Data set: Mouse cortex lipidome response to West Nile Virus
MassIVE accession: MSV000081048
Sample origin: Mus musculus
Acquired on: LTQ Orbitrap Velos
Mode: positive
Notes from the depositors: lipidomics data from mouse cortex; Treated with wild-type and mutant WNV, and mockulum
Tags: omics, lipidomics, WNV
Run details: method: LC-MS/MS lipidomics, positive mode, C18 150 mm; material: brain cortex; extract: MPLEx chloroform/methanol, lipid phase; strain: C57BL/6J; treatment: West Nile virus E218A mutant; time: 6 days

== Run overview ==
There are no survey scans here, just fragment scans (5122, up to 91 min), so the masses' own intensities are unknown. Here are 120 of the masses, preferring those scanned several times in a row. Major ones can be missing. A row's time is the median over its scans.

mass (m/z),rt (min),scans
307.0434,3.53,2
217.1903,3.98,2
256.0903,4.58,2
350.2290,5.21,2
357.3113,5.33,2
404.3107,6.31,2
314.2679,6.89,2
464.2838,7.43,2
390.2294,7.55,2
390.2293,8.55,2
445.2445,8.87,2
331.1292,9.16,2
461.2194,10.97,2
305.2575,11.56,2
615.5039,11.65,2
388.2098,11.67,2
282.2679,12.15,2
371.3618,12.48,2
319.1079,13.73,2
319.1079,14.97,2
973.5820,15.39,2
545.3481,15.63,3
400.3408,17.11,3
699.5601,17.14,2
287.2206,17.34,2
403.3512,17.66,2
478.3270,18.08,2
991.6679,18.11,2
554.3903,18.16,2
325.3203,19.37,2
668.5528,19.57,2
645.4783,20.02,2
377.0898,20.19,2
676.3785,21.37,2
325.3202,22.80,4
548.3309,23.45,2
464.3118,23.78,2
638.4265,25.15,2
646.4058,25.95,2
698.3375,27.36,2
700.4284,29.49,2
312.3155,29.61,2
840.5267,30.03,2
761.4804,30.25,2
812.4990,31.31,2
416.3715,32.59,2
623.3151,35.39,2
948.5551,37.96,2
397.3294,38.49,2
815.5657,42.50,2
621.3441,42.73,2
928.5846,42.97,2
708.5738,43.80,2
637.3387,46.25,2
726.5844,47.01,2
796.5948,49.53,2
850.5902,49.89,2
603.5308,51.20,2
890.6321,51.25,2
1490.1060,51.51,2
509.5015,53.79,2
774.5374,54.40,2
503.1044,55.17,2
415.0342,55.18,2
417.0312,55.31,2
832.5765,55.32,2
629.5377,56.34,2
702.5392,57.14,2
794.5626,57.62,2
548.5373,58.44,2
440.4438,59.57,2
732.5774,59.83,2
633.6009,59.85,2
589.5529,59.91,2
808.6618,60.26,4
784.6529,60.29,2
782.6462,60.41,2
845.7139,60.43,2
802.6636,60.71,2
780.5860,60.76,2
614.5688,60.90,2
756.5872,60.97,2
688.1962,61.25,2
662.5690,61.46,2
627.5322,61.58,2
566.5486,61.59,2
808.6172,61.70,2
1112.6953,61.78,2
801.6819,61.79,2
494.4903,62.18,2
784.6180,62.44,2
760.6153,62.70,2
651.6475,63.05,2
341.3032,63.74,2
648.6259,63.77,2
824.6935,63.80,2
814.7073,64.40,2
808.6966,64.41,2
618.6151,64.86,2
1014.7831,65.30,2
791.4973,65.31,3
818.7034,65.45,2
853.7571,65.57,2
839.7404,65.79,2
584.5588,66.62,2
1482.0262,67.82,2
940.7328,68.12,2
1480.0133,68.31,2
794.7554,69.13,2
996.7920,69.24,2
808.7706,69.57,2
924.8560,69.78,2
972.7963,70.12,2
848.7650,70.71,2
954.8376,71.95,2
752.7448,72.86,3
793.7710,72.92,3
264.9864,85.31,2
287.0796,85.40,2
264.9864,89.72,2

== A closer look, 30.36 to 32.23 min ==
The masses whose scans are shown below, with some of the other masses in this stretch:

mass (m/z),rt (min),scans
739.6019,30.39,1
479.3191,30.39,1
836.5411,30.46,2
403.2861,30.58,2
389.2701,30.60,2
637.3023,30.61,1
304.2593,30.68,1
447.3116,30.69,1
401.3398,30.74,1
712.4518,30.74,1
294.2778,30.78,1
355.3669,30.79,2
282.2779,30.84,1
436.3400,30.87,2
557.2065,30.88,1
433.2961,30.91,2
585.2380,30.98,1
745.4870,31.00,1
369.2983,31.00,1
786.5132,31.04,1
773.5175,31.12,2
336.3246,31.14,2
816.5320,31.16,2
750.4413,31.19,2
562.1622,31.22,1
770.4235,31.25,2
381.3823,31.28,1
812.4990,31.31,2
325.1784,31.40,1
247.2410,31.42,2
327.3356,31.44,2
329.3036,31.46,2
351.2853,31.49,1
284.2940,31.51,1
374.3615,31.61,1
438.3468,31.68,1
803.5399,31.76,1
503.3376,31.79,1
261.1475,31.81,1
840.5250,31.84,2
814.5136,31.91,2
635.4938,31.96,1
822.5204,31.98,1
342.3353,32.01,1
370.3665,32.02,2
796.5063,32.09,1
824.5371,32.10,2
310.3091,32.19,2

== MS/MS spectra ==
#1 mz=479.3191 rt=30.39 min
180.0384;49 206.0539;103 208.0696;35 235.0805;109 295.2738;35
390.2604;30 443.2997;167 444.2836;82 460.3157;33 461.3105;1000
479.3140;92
Precursor loses H2O to 461.3105, 2 H2O to 443.2997. Ranked ion formulas (unconfirmed): C23H44N4NaO5+ 0.19. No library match.

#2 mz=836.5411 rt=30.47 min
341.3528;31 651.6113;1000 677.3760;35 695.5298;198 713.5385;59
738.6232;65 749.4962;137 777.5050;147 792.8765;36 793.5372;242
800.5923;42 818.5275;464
The ion is C46H79NO10P+. A better scan would help confirm this.

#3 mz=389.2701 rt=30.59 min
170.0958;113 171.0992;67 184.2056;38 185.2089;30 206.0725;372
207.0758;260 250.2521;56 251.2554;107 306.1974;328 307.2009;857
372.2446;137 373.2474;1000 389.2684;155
Precursor loses NH3 to 372.2446. By mass alone: 170.0958 C12H12N+. No formula scored well. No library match.

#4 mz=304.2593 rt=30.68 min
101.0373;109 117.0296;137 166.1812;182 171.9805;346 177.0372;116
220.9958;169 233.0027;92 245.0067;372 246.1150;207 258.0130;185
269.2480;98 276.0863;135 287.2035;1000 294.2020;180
The ion is C18H35NNaO+. This ion alone may not settle the call.

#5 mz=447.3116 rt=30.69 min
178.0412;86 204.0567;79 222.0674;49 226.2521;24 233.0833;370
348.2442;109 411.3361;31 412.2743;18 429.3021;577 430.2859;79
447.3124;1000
Precursor loses NH3 to 430.2859, H2O to 429.3021. Ranked ion formulas (unconfirmed): C27H44ClN2O+ 0.51. The first would be C27H43ClN2O as [M+H]+. Under C27H44ClN2O+: peaks explained: 430.2859 C27H41ClNO+, 429.3021 C27H42ClN2+, 411.3361 C27H43N2O+, 348.2442 C22H35ClN+, 233.0833 C13H14ClN2+, 226.2521 C15H32N+, 222.0674 C12H13ClNO+, 204.0567 C12H11ClN+, 178.0412 C10H9ClN+. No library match.

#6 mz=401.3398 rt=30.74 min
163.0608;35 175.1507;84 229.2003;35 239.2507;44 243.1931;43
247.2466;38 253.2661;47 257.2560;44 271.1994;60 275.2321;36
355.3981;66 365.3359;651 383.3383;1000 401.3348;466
The ion is C27H45O2+. A better scan would help confirm this. Much of the strong signal is not assigned to this ion.

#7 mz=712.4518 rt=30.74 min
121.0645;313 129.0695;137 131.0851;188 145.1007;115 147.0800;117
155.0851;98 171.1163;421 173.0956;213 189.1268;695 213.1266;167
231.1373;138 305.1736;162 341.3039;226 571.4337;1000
Tentative composition C38H67NO9P+.
Peaks:
  571.4337 = C36H59O5+
  341.3039 = C21H41O3+
  305.1736 = C18H25O4+
  231.1373 = C15H19O2+
  213.1266 = C15H17O+
  189.1268 = C13H17O+
  173.0956 = C12H13O+
  171.1163 = C13H15+
  155.0851 = C12H11+
  147.0800 = C10H11O+
  145.1007 = C11H13+
  131.0851 = C10H11+
  129.0695 = C10H9+
  121.0645 = C8H9O+

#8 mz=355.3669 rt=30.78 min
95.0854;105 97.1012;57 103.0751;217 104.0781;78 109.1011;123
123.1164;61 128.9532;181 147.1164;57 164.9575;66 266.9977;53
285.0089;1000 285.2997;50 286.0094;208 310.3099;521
Reads as siloxane background ion.

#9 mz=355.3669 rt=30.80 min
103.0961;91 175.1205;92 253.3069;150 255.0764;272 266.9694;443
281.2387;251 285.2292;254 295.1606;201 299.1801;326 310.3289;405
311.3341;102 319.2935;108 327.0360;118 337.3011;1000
Reads as siloxane background ion. A better scan would help confirm this.

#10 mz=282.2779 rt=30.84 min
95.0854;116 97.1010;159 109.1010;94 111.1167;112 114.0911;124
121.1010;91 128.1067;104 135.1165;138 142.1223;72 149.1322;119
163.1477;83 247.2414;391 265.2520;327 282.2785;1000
A weak lead: FA 18:1 amide, C18H35NO, [M+H]+.
Peaks:
  282.2785 = C18H36NO+ precursor
  265.2520 = C18H33O+ (loss of NH3)
  247.2414 = C18H31+ (loss of H2O + NH3)
  149.1322 = C11H17+
  142.1223 = C8H16NO+
  135.1165 = C10H15+
  128.1067 = C7H14NO+
  121.1010 = C9H13+
  114.0911 = C6H12NO+
  111.1167 = C8H15+
  109.1010 = C8H13+
  97.1010 = C7H13+
  95.0854 = C7H11+

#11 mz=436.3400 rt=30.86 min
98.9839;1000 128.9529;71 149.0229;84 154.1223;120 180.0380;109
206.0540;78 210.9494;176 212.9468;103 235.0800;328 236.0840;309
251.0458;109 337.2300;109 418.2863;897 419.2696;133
Tentative composition C26H46NO4+. A better scan would help confirm this. Much of the strong signal is not assigned to this ion.

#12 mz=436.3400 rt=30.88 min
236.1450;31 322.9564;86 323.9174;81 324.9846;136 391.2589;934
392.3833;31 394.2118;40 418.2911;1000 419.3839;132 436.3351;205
Tentative composition C26H46NO4+. A better scan would help confirm this. Much of the strong signal is not assigned to this ion.

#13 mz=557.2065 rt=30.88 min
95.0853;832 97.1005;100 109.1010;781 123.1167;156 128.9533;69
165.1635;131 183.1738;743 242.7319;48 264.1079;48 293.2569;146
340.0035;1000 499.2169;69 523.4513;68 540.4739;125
By mass alone: 165.1635 C12H21+, 123.1167 C9H15+, 109.1010 C8H13+, 97.1005 C7H13+, 95.0853 C7H11+. No formula scored well. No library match.

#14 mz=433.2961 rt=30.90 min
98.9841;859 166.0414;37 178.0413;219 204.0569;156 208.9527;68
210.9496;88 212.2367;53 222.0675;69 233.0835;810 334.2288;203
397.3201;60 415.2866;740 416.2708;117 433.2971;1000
Precursor loses NH3 to 416.2708, H2O to 415.2866. No formula scored well. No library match.

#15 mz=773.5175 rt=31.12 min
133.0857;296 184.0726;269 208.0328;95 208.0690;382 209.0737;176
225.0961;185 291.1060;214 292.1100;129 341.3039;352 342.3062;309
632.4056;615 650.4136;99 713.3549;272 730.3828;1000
By mass alone: 133.0857 C6H13O3+. No formula scored well. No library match.

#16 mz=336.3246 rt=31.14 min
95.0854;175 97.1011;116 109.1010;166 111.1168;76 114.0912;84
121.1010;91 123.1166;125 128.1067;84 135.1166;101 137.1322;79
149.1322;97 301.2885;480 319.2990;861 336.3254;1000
The ion is C22H42NO+.
Peaks:
  336.3254 = C22H42NO+ precursor
  319.2990 = C22H39O+ (loss of NH3)
  301.2885 = C22H37+ (loss of H2O + NH3)
  149.1322 = C11H17+
  137.1322 = C10H17+
  135.1166 = C10H15+
  128.1067 = C7H14NO+
  123.1166 = C9H15+
  121.1010 = C9H13+
  114.0912 = C6H12NO+
  111.1168 = C8H15+
  109.1010 = C8H13+
  97.1011 = C7H13+
  95.0854 = C7H11+

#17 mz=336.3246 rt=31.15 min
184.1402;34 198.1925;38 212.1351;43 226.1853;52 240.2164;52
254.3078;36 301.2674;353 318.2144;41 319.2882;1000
The ion is C22H42NO+. A better scan would help confirm this.

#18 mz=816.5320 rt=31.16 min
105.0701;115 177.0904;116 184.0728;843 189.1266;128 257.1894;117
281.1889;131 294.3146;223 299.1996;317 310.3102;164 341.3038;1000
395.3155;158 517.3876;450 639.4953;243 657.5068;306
By mass alone: 105.0701 C8H9+. No formula scored well. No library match.

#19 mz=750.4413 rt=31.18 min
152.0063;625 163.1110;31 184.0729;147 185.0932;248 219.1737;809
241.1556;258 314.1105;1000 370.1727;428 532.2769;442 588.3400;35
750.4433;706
C44H61N3NaO6+; most likely C44H61N3O6 as [M+Na]+. No structure assigned.
Structure candidates for C44H61N3O6 [M+Na]+, most likely first:
  24% CC(C)(C)c1cc(Cn2c(=O)n(Cc3cc(C(C)(C)C)c(O)c(C(C)(C)C)c3)c(=O)n(Cc3cc(C(C)(C)C)c(O)c(C(C)(C)C)c3)c2=O)ccc1O
  3% CCCCc1cc(O)ccc1Cn1c(=O)n(Cc2cc(CCCC)c(O)c(CCCC)c2)c(=O)n(Cc2cc(CCCC)c(O)c(CCCC)c2)c1=O
  73% none of these
Peaks:
  750.4433 = C44H61N3NaO6+ precursor
  532.2769 = C29H39N3NaO5+
  370.1727 = C18H25N3NaO4+
  314.1105 = C14H17N3NaO4+
  241.1556 = C15H22NaO+
  219.1737 = C15H23O+
  185.0932 = C11H14NaO+
  152.0063 = C3H3N3NaO3+

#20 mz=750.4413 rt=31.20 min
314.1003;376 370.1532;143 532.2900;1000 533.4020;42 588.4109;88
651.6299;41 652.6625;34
C44H61N3NaO6+; most likely C44H61N3O6 as [M+Na]+. No structure assigned. A better scan would help confirm this.
Structure candidates for C44H61N3O6 [M+Na]+, most likely first:
  17% CC(C)(C)c1cc(Cn2c(=O)n(Cc3cc(C(C)(C)C)c(O)c(C(C)(C)C)c3)c(=O)n(Cc3cc(C(C)(C)C)c(O)c(C(C)(C)C)c3)c2=O)ccc1O
  83% none of these
Peaks:
  588.4109 = C35H55N3NaO3+

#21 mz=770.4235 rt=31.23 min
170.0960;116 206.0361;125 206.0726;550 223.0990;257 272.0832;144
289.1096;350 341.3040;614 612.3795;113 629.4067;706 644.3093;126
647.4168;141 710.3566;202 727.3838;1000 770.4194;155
Precursor loses C2H8NO4P to 629.4067. By mass alone: 170.0960 C12H12N+. No formula scored well. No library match.

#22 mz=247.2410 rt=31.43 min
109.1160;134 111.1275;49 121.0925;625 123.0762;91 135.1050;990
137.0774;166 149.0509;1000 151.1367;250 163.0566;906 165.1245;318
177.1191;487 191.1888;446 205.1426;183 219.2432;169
The ion is C18H31+. A better scan would help confirm this. Much of the strong signal is not assigned to this ion.

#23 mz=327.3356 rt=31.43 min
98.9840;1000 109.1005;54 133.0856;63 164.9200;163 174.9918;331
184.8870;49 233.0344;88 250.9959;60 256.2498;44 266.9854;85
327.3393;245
By mass alone: 109.1005 C8H13+. No formula scored well. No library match.

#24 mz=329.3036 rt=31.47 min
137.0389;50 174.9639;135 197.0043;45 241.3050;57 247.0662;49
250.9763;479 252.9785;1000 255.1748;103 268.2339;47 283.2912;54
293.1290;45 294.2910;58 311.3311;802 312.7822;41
Tentative composition C20H41O3+. Much of the strong signal is not assigned to this ion.

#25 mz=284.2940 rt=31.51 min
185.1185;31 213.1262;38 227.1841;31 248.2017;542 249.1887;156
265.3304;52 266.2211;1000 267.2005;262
Tentative composition C18H38NO+. A better scan would help confirm this. Much of the strong signal is not assigned to this ion.

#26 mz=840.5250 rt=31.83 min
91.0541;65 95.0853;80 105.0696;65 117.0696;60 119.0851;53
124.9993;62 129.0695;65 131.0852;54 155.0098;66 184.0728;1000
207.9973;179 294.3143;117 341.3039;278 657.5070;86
By mass alone: 131.0852 C10H11+, 129.0695 C10H9+, 119.0851 C9H11+, 117.0696 C9H9+, 105.0696 C8H9+, 95.0853 C7H11+, 91.0541 C7H7+. No formula scored well. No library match.

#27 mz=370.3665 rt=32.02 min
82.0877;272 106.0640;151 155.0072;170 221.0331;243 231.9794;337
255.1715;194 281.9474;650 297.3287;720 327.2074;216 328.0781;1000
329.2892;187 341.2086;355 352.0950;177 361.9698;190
Tentative composition C23H48NO2+. A better scan would help confirm this.

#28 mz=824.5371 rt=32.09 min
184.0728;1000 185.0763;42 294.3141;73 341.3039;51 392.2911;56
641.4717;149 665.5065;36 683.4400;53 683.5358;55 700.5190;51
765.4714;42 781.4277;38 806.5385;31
Tentative composition C45H79NO10P+. A better scan would help confirm this.
Peaks:
  765.4714 = C42H70O10P+ (loss of C3H9N)
  683.5358 = C40H76O6P+
  641.4717 = C33H70O9P+
  392.2911 = C20H43NO4P+
  341.3039 = C21H41O3+
  294.3141 = C20H40N+
  184.0728 = C5H15NO4P+

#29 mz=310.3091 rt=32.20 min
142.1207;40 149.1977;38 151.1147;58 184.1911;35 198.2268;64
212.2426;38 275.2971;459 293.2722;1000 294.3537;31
Tentative composition C20H40NO+.

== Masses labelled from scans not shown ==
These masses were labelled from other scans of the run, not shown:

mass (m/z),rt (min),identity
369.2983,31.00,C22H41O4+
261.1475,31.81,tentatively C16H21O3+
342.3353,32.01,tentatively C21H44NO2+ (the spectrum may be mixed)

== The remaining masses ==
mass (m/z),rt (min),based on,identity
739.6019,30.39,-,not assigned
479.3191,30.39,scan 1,not assigned
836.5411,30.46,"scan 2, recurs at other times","probably C46H79NO10P+ (perhaps background, or a peak's tail)"
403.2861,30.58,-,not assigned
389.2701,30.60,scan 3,not assigned
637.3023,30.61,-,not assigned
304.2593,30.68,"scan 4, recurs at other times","probably C18H35NNaO+ (perhaps background, or a peak's tail)"
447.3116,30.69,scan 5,not assigned
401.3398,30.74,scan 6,probably C27H45O2+ (the spectrum may be mixed)
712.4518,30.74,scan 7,tentatively C38H67NO9P+
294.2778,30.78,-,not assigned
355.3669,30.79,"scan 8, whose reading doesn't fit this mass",not assigned
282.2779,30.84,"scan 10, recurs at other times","tentatively FA 18:1 amide, C18H35NO [M+H]+, usually a lab contaminant (perhaps background, or a peak's tail)"
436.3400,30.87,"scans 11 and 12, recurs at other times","tentatively C26H46NO4+ (the spectrum may be mixed) (perhaps background, or a peak's tail)"
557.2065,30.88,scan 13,not assigned
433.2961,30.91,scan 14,not assigned
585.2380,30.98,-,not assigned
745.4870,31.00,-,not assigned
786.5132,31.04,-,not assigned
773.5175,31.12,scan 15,not assigned
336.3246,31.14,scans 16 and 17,C22H42NO+
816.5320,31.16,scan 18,not assigned
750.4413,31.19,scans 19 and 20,probably C44H61N3O6 [M+Na]+
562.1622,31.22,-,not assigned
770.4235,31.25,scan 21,not assigned
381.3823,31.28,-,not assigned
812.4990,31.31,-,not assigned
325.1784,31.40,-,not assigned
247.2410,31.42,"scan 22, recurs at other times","probably C18H31+ (the spectrum may be mixed) (perhaps background, or a peak's tail)"
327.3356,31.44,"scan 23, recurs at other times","not assigned (perhaps background, or a peak's tail)"
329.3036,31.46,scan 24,tentatively C20H41O3+ (the spectrum may be mixed)
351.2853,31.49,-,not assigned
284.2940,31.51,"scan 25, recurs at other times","tentatively C18H38NO+ (the spectrum may be mixed) (perhaps background, or a peak's tail)"
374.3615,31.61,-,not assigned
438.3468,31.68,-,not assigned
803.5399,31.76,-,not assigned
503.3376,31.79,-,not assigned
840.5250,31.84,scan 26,not assigned
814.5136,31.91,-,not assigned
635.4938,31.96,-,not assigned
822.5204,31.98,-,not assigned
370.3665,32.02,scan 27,tentatively C23H48NO2+
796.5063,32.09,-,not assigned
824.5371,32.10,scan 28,tentatively C45H79NO10P+
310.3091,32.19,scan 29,tentatively C20H40NO+